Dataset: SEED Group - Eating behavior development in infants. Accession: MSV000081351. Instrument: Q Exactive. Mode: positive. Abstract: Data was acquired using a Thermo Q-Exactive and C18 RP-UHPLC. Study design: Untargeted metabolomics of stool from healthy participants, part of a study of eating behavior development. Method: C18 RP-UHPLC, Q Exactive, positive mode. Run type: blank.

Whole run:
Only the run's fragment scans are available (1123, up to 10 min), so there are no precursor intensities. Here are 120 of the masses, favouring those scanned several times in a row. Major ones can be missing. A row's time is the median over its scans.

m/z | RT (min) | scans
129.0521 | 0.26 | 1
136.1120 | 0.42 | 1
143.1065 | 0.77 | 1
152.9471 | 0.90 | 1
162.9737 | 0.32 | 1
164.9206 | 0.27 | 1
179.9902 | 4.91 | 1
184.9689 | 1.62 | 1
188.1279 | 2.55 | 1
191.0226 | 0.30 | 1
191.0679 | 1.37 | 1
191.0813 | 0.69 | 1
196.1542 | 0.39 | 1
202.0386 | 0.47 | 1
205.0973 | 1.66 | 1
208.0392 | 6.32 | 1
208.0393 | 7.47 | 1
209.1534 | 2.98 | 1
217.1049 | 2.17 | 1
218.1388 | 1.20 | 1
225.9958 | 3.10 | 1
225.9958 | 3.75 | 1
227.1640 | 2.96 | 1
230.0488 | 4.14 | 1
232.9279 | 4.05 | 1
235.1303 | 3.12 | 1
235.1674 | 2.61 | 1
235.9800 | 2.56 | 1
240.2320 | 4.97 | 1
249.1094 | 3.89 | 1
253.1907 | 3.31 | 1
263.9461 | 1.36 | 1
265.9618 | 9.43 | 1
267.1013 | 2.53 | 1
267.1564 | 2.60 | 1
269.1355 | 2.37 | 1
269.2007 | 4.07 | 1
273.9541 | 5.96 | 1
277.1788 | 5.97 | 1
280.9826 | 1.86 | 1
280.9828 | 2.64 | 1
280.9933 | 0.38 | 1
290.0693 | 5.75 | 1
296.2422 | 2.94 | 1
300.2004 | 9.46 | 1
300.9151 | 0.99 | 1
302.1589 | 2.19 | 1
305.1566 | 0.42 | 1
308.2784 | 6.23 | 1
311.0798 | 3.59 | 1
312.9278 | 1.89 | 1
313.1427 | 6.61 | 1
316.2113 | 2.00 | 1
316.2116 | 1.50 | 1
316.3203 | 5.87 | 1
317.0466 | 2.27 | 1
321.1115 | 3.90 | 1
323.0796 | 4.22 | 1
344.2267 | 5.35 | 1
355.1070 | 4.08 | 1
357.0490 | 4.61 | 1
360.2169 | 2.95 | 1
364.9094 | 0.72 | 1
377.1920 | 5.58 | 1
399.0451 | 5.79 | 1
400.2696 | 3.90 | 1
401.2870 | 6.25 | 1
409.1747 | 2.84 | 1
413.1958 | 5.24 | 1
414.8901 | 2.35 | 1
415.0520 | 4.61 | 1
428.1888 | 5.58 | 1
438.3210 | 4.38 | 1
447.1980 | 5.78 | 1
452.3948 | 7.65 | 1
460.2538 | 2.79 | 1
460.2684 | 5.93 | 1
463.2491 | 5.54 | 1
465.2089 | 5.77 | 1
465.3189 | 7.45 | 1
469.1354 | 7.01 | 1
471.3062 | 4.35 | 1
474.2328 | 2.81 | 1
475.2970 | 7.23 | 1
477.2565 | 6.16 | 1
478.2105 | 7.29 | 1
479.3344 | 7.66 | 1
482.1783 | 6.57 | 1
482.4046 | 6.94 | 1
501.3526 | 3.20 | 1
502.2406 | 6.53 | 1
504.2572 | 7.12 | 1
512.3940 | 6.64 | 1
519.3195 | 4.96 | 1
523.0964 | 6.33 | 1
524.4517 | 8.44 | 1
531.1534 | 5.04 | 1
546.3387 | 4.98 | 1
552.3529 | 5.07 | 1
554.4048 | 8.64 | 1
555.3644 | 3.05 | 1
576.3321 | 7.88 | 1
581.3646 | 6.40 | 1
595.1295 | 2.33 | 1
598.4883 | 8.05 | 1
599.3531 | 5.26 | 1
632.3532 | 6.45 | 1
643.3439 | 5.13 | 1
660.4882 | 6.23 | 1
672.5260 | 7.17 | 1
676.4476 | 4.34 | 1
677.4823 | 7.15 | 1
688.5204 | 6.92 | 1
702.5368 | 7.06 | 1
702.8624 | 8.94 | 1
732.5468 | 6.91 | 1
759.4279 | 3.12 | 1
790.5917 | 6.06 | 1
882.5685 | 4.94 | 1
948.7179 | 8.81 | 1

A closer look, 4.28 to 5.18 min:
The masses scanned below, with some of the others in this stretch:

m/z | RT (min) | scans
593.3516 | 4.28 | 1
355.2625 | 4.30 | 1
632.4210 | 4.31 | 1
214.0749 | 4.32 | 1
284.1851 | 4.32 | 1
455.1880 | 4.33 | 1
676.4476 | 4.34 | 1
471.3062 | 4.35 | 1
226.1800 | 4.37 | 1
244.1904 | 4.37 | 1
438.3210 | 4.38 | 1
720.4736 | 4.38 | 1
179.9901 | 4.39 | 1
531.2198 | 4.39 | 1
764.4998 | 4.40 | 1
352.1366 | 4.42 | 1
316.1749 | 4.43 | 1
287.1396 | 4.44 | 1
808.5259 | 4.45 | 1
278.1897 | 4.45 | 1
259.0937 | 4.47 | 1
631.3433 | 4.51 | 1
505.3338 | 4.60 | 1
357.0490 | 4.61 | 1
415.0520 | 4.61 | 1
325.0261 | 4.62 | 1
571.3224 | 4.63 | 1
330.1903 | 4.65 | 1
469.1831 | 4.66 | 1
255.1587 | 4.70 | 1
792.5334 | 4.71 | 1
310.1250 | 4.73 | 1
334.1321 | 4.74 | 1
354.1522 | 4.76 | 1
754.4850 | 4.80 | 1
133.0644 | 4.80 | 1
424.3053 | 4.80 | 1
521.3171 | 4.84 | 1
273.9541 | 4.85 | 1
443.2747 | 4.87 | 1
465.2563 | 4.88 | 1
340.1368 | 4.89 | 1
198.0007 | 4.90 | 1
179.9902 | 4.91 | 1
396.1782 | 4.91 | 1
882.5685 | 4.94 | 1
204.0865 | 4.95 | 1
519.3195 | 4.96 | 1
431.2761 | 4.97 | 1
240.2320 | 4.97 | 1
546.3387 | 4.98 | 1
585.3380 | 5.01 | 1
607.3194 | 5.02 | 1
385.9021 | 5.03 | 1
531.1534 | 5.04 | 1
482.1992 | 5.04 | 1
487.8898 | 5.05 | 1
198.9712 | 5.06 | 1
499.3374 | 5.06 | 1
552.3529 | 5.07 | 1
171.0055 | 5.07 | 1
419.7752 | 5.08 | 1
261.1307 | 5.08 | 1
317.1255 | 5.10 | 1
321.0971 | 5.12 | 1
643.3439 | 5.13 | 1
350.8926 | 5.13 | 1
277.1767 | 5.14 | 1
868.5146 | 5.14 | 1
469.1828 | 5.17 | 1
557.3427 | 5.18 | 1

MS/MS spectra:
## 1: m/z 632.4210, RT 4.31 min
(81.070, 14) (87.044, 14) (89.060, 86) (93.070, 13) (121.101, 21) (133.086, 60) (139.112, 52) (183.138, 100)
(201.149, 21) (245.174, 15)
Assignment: Likely formula C29H58O13 ([M+NH4]+, ion C29H62NO13+). Confidence 0.97.
Annotated peaks:
- m/z 81.070 C6H9+
- m/z 87.044 C4H7O2+
- m/z 89.060 C4H9O2+
- m/z 93.070 C7H9+
- m/z 121.101 C9H13+
- m/z 133.086 C6H13O3+
- m/z 139.112 C9H15O+
- m/z 183.138 C11H19O2+
- m/z 201.149 C11H21O3+
- m/z 245.174 C13H25O4+

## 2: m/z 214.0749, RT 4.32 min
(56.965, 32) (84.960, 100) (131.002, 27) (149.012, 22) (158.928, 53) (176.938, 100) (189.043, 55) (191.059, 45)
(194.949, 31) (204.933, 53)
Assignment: Reads as calcium adduct ion (CaC8H16NO3+). Confidence 0.74.

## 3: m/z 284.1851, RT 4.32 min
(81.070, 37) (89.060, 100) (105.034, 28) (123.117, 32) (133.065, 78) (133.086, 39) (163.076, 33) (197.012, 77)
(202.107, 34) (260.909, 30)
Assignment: The ion is C15H26NO4+. Confidence 0.99.
Annotated peaks:
- m/z 81.070 C6H9+
- m/z 105.034 C7H5O+
- m/z 123.117 C9H15+ (loss of C6H11NO4)
- m/z 133.065 C9H9O+
- m/z 202.107 C9H16NO4+ (loss of C6H10)

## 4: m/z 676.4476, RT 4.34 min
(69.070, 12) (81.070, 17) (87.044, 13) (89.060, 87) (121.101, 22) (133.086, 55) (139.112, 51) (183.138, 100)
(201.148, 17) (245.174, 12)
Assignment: Likely formula C31H62O14 ([M+NH4]+, ion C31H66NO14+). Confidence 0.94.
Annotated peaks:
- m/z 69.070 C5H9+
- m/z 81.070 C6H9+
- m/z 87.044 C4H7O2+
- m/z 89.060 C4H9O2+
- m/z 121.101 C9H13+
- m/z 133.086 C6H13O3+
- m/z 139.112 C9H15O+
- m/z 183.138 C11H19O2+
- m/z 201.148 C11H21O3+
- m/z 245.174 C13H25O4+

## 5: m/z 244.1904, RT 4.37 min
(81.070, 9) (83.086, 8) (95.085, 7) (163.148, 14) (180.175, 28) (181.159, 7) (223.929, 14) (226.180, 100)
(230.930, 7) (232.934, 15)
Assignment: Likely formula C13H25NO3 ([M+H]+, ion C13H26NO3+). Confidence 0.96. Likely class: Fatty Acyls.
Annotated peaks:
- m/z 81.070 C6H9+ (loss of C7H17NO3)
- m/z 83.086 C6H11+ (loss of C7H15NO3)
- m/z 95.085 C7H11+ (loss of C6H15NO3)
- m/z 163.148 C12H19+
- m/z 180.175 C12H22N+ (loss of CH2O2 + H2O)
- m/z 181.159 C12H21O+ (loss of CH5NO2)
- m/z 226.180 C13H24NO2+ (loss of H2O)
Structure candidates for C13H25NO3 [M+H]+, most likely first:
- 13-amino-13-oxotridecanoic acid, NC(=O)CCCCCCCCCCCC(=O)O (in silico) (0.21)
- none of these (0.79)

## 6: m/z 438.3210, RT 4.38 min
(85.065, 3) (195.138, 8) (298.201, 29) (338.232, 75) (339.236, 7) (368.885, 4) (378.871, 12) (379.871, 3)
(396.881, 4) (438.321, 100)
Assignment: Tentative formulas, best first: C25H44NO5+, score 0.44.

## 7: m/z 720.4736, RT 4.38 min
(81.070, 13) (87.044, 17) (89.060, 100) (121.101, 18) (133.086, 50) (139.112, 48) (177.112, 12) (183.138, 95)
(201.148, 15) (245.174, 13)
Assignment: Likely formula C33H66O15 ([M+NH4]+, ion C33H70NO15+). Confidence 0.94.
Annotated peaks:
- m/z 81.070 C6H9+
- m/z 87.044 C4H7O2+
- m/z 89.060 C4H9O2+
- m/z 121.101 C9H13+
- m/z 133.086 C6H13O3+
- m/z 139.112 C9H15O+
- m/z 177.112 C8H17O4+
- m/z 183.138 C11H19O2+
- m/z 201.148 C11H21O3+
- m/z 245.174 C13H25O4+

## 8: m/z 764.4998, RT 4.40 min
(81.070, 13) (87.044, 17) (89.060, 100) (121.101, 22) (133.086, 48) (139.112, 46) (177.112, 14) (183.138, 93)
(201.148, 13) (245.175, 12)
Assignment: Likely formula C35H70O16 ([M+NH4]+, ion C35H74NO16+). Confidence 0.79.
Annotated peaks:
- m/z 81.070 C6H9+
- m/z 87.044 C4H7O2+
- m/z 89.060 C4H9O2+
- m/z 121.101 C9H13+
- m/z 133.086 C6H13O3+
- m/z 139.112 C9H15O+
- m/z 177.112 C8H17O4+
- m/z 183.138 C11H19O2+
- m/z 201.148 C11H21O3+
- m/z 245.175 C13H25O4+

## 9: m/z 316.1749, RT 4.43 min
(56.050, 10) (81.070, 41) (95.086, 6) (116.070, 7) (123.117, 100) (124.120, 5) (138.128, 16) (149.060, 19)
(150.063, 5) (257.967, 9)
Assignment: The ion is C15H26NO6+. Confidence 0.97.
Annotated peaks:
- m/z 81.070 C6H9+
- m/z 95.086 C7H11+
- m/z 123.117 C9H15+ (loss of C6H11NO6)
- m/z 149.060 C9H9O2+

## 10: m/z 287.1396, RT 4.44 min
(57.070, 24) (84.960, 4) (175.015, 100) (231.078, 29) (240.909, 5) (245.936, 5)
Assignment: Likely formula C14H23O4P ([M+H]+, ion C14H24O4P+). Confidence 0.99.
Annotated peaks:
- m/z 57.070 C4H9+
- m/z 175.015 C6H8O4P+ (loss of C8H16)
- m/z 231.078 C10H16O4P+ (loss of C4H8)

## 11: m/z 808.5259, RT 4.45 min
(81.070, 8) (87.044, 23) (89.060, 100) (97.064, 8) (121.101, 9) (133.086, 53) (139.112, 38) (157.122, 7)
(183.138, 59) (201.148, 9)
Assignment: Likely formula C37H74O17 ([M+NH4]+, ion C37H78NO17+). Confidence 0.77.
Annotated peaks:
- m/z 81.070 C6H9+
- m/z 87.044 C4H7O2+
- m/z 89.060 C4H9O2+
- m/z 97.064 C6H9O+
- m/z 121.101 C9H13+
- m/z 133.086 C6H13O3+
- m/z 139.112 C9H15O+
- m/z 157.122 C9H17O2+
- m/z 183.138 C11H19O2+
- m/z 201.148 C11H21O3+

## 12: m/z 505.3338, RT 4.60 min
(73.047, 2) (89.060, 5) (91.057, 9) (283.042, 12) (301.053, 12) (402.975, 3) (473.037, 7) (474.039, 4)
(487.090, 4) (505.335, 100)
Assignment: Fragments with one fitting formula: 89.060 C4H9O2+. Often a marker: 89.060 (polyethylene glycol unit); isomers are possible.

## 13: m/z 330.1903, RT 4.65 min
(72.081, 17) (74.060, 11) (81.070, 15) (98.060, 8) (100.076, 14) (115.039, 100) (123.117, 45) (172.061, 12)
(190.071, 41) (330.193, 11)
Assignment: Tentative composition C16H28NO6+. Confidence 0.70.
Annotated peaks:
- m/z 72.081 C4H10N+
- m/z 74.060 C3H8NO+
- m/z 81.070 C6H9+
- m/z 98.060 C5H8NO+
- m/z 100.076 C5H10NO+
- m/z 115.039 C5H7O3+
- m/z 123.117 C9H15+
- m/z 172.061 C7H10NO4+ (loss of C9H18O2)
- m/z 190.071 C7H12NO5+ (loss of C9H16O)
- m/z 330.193 C16H28NO6+ (precursor)

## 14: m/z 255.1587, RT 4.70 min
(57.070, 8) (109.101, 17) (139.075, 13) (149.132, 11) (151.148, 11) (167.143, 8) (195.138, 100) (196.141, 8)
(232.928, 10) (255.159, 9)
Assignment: Likely formula C14H22O4 ([M+H]+, ion C14H23O4+). Confidence 0.90.
Annotated peaks:
- m/z 57.070 C4H9+ (loss of C10H14O4)
- m/z 109.101 C8H13+ (loss of C6H10O4)
- m/z 139.075 C8H11O2+ (loss of C6H12O2)
- m/z 149.132 C11H17+ (loss of C3H6O4)
- m/z 151.148 C11H19+ (loss of C3H4O4)
- m/z 167.143 C11H19O+ (loss of C3H4O3)
- m/z 195.138 C12H19O2+ (loss of C2H4O2)
- m/z 255.159 C14H23O4+ (precursor)

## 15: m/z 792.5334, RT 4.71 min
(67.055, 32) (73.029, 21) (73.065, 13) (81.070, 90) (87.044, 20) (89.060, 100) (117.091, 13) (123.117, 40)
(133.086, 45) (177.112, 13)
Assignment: Fragments with one fitting formula: 133.086 C6H13O3+, 123.117 C9H15+, 117.091 C6H13O2+, 89.060 C4H9O2+, 87.044 C4H7O2+, 81.070 C6H9+, 73.065 C4H9O+, 73.029 C3H5O2+, 67.055 C5H7+. Often a marker: 133.086 (polyethylene glycol unit), 89.060 (polyethylene glycol unit); isomers are possible.

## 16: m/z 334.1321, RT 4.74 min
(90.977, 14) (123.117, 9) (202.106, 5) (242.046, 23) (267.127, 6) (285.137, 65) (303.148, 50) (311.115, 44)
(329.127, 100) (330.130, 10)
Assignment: Likely metal adduct ion. Confidence 0.50.

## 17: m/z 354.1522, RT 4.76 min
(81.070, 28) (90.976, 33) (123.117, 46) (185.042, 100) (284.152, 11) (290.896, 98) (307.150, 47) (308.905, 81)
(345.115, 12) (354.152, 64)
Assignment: Fragments with one fitting formula: 123.117 C9H15+, 81.070 C6H9+.

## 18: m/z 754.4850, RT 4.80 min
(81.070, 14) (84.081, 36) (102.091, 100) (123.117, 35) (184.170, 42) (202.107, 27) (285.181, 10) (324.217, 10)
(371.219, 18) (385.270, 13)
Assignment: Tentative formulas, best first: C39H68N3O11+, score 0.23. Fragments with one fitting formula: 123.117 C9H15+, 102.091 C5H12NO+, 84.081 C5H10N+, 81.070 C6H9+. Often a marker: 84.081 (lysine or pipecolate immonium); isomers are possible.

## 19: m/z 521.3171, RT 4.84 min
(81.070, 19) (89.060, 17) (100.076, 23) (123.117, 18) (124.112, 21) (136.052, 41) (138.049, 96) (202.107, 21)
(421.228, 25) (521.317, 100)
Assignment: Fragments with one fitting formula: 124.112 C8H14N+, 123.117 C9H15+, 100.076 C5H10NO+, 89.060 C4H9O2+, 81.070 C6H9+. Often a marker: 89.060 (polyethylene glycol unit); isomers are possible.

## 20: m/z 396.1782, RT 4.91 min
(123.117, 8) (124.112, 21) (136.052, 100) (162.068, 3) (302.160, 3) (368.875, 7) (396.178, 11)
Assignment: Tentative formulas, best first: C16H31NO8P+, score 0.78. Fragments with one fitting formula: 124.112 C8H14N+, 123.117 C9H15+.

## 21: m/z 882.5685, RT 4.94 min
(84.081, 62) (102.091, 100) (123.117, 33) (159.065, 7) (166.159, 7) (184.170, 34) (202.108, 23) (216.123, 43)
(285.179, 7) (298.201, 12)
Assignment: Fragments with one fitting formula: 166.159 C11H20N+, 123.117 C9H15+, 102.091 C5H12NO+, 84.081 C5H10N+. Often a marker: 84.081 (lysine or pipecolate immonium); isomers are possible.

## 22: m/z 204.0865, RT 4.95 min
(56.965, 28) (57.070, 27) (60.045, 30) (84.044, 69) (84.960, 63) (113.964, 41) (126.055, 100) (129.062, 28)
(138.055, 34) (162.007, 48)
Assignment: [M+H-H2O]+ of C8H15NO6; a weak lead is N-acetylglucosamine, CC(=O)NC1C(O)OC(CO)C(O)C1O or something close to it. Confidence 0.56.
Annotated peaks:
- m/z 57.070 C4H9+ (loss of C4H5NO5)
- m/z 60.045 C2H6NO+ (loss of C6H8O4)
- m/z 84.044 C4H6NO+ (loss of C4H8O4)
- m/z 126.055 C6H8NO2+ (loss of C2H6O3)
- m/z 138.055 C7H8NO2+
Structure candidates, most likely first:
- N-acetylglucosamine, CC(=O)NC1C(O)OC(CO)C(O)C1O as [M+H-H2O]+ (0.17)
- N-Acetyl-D-Mannosamine, CC(=O)NC(C=O)C(O)C(O)C(O)CO as [M+H-H2O]+ (0.04)
- CC1=NC2C(O1)OC(CO)C(O)C2O as [M+H]+ (0.03)
- none of these (0.76)

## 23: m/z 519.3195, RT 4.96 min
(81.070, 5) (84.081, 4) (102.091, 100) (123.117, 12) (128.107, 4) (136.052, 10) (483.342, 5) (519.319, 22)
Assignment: Tentative formulas, best first: C25H48N2O7P+, score 0.53. Top candidate: [M+H]+ of C25H47N2O7P. Assuming C25H48N2O7P+: assigned product ions: 128.107 C7H14NO+, 123.117 C9H15+, 102.091 C5H12NO+, 84.081 C5H10N+, 81.070 C6H9+.

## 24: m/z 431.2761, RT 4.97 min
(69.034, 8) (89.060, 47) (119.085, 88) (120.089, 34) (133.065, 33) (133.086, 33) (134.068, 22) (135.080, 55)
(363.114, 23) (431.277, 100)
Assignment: Tentative composition C24H40NaO5+. This scan alone may not settle the call. Confidence 0.81.
Annotated peaks:
- m/z 69.034 C4H5O+
- m/z 119.085 C9H11+
- m/z 133.065 C9H9O+
- m/z 135.080 C9H11O+
- m/z 431.277 C24H40NaO5+ (precursor)

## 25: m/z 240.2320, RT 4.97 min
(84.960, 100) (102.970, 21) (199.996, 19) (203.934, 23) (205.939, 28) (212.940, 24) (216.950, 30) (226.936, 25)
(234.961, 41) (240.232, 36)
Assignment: Tentative composition C15H30NO+. May be an in-source fragment. Some main peaks are unassigned, so the spectrum may be mixed.

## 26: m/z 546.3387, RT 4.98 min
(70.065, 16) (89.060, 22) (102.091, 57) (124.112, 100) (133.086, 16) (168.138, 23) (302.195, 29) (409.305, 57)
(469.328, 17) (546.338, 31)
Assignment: Tentative composition C29H49NNaO7+. This ion alone may not settle the call. Confidence 0.50.
Annotated peaks:
- m/z 70.065 C4H8N+
- m/z 102.091 C5H12NO+
- m/z 124.112 C8H14N+
- m/z 168.138 C10H18NO+
- m/z 302.195 C15H28NO5+
- m/z 469.328 C28H46NaO4+ (loss of CH3NO3)
- m/z 546.338 C29H49NNaO7+ (precursor)

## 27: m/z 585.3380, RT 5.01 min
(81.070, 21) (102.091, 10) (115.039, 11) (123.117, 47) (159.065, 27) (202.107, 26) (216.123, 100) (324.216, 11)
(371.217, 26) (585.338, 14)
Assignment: Tentative composition C29H49N2O10+. Confidence 0.58.
Annotated peaks:
- m/z 81.070 C6H9+
- m/z 102.091 C5H12NO+
- m/z 115.039 C5H7O3+
- m/z 123.117 C9H15+
- m/z 159.065 C7H11O4+
- m/z 202.107 C9H16NO4+
- m/z 216.123 C10H18NO4+
- m/z 324.216 C18H30NO4+
- m/z 371.217 C18H31N2O6+
- m/z 585.338 C29H49N2O10+ (precursor)

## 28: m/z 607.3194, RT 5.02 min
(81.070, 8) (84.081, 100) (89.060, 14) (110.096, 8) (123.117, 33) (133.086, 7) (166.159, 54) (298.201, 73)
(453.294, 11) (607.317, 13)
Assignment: Fragments with one fitting formula: 166.159 C11H20N+, 133.086 C6H13O3+, 123.117 C9H15+, 110.096 C7H12N+, 89.060 C4H9O2+, 84.081 C5H10N+, 81.070 C6H9+. Often a marker: 84.081 (lysine or pipecolate immonium); isomers are possible.

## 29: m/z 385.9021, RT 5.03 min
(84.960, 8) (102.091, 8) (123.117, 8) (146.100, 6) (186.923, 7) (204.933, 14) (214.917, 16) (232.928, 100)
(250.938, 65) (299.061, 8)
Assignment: Likely inorganic or metal-containing ion. Confidence 0.80.

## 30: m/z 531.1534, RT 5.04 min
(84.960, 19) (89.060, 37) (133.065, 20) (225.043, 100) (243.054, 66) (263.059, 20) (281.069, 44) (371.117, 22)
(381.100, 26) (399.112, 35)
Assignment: Losses from the precursor: C5H8O4 to 399.112. Fragments with one fitting formula: 89.060 C4H9O2+. Often a marker: 89.060 (polyethylene glycol unit); isomers are possible.

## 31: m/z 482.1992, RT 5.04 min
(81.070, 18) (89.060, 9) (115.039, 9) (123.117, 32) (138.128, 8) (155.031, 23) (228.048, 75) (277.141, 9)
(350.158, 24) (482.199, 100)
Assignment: Tentative formulas, best first: C21H33NNaO10+, score 0.58. Top candidate: [M+Na]+ of C21H33NO10. Assuming C21H33NNaO10+: assigned ions: 277.141 C14H22NaO4+, 228.048 C7H11NNaO6+, 155.031 C5H8NaO4+, 138.128 C9H16N+, 123.117 C9H15+, 115.039 C5H7O3+, 89.060 C4H9O2+, 81.070 C6H9+. Losses from the precursor: C5H8O4 to 350.158.

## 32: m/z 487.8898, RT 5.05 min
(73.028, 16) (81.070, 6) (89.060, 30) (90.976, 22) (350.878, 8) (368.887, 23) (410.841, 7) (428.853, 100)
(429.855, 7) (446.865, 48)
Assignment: Likely inorganic or metal-containing ion. Confidence 0.80.

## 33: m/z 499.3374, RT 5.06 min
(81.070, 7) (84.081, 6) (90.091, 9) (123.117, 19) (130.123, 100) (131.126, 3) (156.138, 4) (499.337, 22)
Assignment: Tentative formulas, best first: C26H47N2O7+, score 0.67. Assuming C26H47N2O7+: assigned product ions: 156.138 C9H18NO+, 130.123 C7H16NO+, 123.117 C9H15+, 90.091 C4H12NO+, 84.081 C5H10N+, 81.070 C6H9+.

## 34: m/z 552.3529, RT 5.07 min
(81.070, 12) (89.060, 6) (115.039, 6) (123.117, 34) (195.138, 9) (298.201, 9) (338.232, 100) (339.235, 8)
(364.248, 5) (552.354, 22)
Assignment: Tentative formulas, best first: C30H50NO8+, score 0.90. Assuming C30H50NO8+: fragments: 364.248 C21H34NO4+, 338.232 C19H32NO4+, 298.201 C16H28NO4+, 195.138 C12H19O2+, 123.117 C9H15+, 115.039 C5H7O3+, 81.070 C6H9+.

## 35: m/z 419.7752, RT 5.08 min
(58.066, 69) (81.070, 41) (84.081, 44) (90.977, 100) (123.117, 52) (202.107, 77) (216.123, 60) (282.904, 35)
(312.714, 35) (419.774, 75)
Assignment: Fragments with one fitting formula: 123.117 C9H15+, 84.081 C5H10N+, 81.070 C6H9+, 58.066 C3H8N+. Often a marker: 84.081 (lysine or pipecolate immonium); isomers are possible.

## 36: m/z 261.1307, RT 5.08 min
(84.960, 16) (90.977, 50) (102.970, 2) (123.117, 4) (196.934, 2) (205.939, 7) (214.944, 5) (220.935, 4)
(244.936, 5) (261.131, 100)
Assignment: Likely inorganic or metal-containing ion. Confidence 0.80.

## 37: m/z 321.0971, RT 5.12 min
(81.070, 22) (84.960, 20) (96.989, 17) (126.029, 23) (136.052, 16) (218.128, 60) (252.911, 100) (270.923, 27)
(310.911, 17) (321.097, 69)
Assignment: Fragments with one fitting formula: 81.070 C6H9+.

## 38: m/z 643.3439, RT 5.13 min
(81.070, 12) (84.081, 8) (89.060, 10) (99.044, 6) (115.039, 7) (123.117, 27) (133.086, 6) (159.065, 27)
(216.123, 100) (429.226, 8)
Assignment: Tentative composition C32H47N6O8+. This spectrum alone may not be enough to confirm it. Confidence 0.56.
Annotated peaks:
- m/z 81.070 C6H9+
- m/z 84.081 C5H10N+
- m/z 99.044 C5H7O2+
- m/z 115.039 C5H7O3+
- m/z 123.117 C9H15+
- m/z 159.065 C7H11O4+
- m/z 216.123 C10H18NO4+
- m/z 429.226 C25H33O6+

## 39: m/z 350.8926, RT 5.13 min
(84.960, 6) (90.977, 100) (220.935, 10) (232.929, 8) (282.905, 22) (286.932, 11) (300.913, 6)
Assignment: Likely inorganic or metal-containing ion. Confidence 0.80.

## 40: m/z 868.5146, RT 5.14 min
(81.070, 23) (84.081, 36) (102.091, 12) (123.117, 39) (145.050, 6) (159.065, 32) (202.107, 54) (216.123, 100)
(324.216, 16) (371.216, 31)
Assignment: Fragments with one fitting formula: 159.065 C7H11O4+, 145.050 C6H9O4+, 123.117 C9H15+, 102.091 C5H12NO+, 84.081 C5H10N+, 81.070 C6H9+. Often a marker: 84.081 (lysine or pipecolate immonium); isomers are possible.

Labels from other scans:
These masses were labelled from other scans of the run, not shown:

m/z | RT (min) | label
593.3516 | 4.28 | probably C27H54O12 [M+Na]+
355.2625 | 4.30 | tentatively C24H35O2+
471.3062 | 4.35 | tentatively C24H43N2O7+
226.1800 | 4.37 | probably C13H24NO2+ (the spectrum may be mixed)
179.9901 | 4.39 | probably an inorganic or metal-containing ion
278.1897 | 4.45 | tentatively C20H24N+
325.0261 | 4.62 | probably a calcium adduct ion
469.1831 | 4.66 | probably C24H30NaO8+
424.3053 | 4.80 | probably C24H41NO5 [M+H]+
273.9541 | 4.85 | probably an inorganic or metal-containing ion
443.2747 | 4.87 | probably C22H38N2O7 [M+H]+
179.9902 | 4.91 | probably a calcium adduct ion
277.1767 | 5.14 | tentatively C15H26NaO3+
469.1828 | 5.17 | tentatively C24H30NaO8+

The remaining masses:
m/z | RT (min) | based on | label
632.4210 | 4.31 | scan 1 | probably C29H58O13 [M+NH4]+, in a PEG-type series, so probably a contaminant
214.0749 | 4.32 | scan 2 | probably a calcium adduct ion
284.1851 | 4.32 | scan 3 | C15H26NO4+
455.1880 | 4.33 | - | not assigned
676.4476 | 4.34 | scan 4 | probably C31H62O14 [M+NH4]+, in a PEG-type series, so probably a contaminant
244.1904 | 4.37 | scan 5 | probably C13H25NO3 [M+H]+
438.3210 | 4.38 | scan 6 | not assigned
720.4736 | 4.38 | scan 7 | probably C33H66O15 [M+NH4]+, in a PEG-type series, so probably a contaminant
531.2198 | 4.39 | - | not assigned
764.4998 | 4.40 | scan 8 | probably C35H70O16 [M+NH4]+, in a PEG-type series, so probably a contaminant
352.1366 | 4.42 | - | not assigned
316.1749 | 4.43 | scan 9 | C15H26NO6+
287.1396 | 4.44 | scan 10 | probably C14H23O4P [M+H]+
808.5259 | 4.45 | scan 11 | probably C37H74O17 [M+NH4]+, in a PEG-type series, so probably a contaminant
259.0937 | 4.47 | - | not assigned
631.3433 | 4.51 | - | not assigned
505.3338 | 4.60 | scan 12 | not assigned
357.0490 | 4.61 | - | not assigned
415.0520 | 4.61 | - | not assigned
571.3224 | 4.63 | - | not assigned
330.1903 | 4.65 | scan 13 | tentatively C16H28NO6+
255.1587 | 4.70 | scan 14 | probably C14H22O4 [M+H]+
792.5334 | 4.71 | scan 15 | not assigned
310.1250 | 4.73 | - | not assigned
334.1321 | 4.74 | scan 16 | probably a metal adduct ion
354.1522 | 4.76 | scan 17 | not assigned
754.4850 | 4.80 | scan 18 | not assigned
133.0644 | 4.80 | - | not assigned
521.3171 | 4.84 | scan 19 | not assigned
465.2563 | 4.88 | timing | probably [M+Na]+ of the molecule that gives 443.2747 (C22H38N2O7)
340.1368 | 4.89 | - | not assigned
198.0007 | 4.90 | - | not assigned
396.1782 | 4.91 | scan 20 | not assigned
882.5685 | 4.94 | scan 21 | not assigned
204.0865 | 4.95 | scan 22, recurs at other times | tentatively N-acetylglucosamine or an isomer, C8H15NO6 [M+H-H2O]+ (perhaps background, or a peak's tail)
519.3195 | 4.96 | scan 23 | not assigned
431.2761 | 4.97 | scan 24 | tentatively C24H40NaO5+
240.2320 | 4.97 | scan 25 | tentatively C15H30NO+ (the spectrum may be mixed)
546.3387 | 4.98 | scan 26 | tentatively C29H49NNaO7+
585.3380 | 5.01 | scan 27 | tentatively C29H49N2O10+
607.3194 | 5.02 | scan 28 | not assigned
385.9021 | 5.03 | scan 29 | probably an inorganic or metal-containing ion
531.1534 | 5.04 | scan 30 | not assigned
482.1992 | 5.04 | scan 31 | not assigned
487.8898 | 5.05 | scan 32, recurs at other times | probably an inorganic or metal-containing ion (perhaps background, or a peak's tail)
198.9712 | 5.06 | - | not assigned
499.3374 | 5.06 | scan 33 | not assigned
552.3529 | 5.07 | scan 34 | not assigned
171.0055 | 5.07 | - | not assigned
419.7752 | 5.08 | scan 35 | not assigned
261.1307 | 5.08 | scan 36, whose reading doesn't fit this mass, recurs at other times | not assigned (perhaps background, or a peak's tail)
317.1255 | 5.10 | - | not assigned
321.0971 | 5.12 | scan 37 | not assigned
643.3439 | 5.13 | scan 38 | tentatively C32H47N6O8+
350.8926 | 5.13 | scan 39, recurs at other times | probably an inorganic or metal-containing ion (perhaps background, or a peak's tail)
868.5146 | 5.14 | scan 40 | not assigned
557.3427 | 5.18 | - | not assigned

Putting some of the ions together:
- At 4.87 min, 2 masses probably come from one molecule, C22H38N2O7: 443.2747 [M+H]+ and 465.2563 [M+Na]+.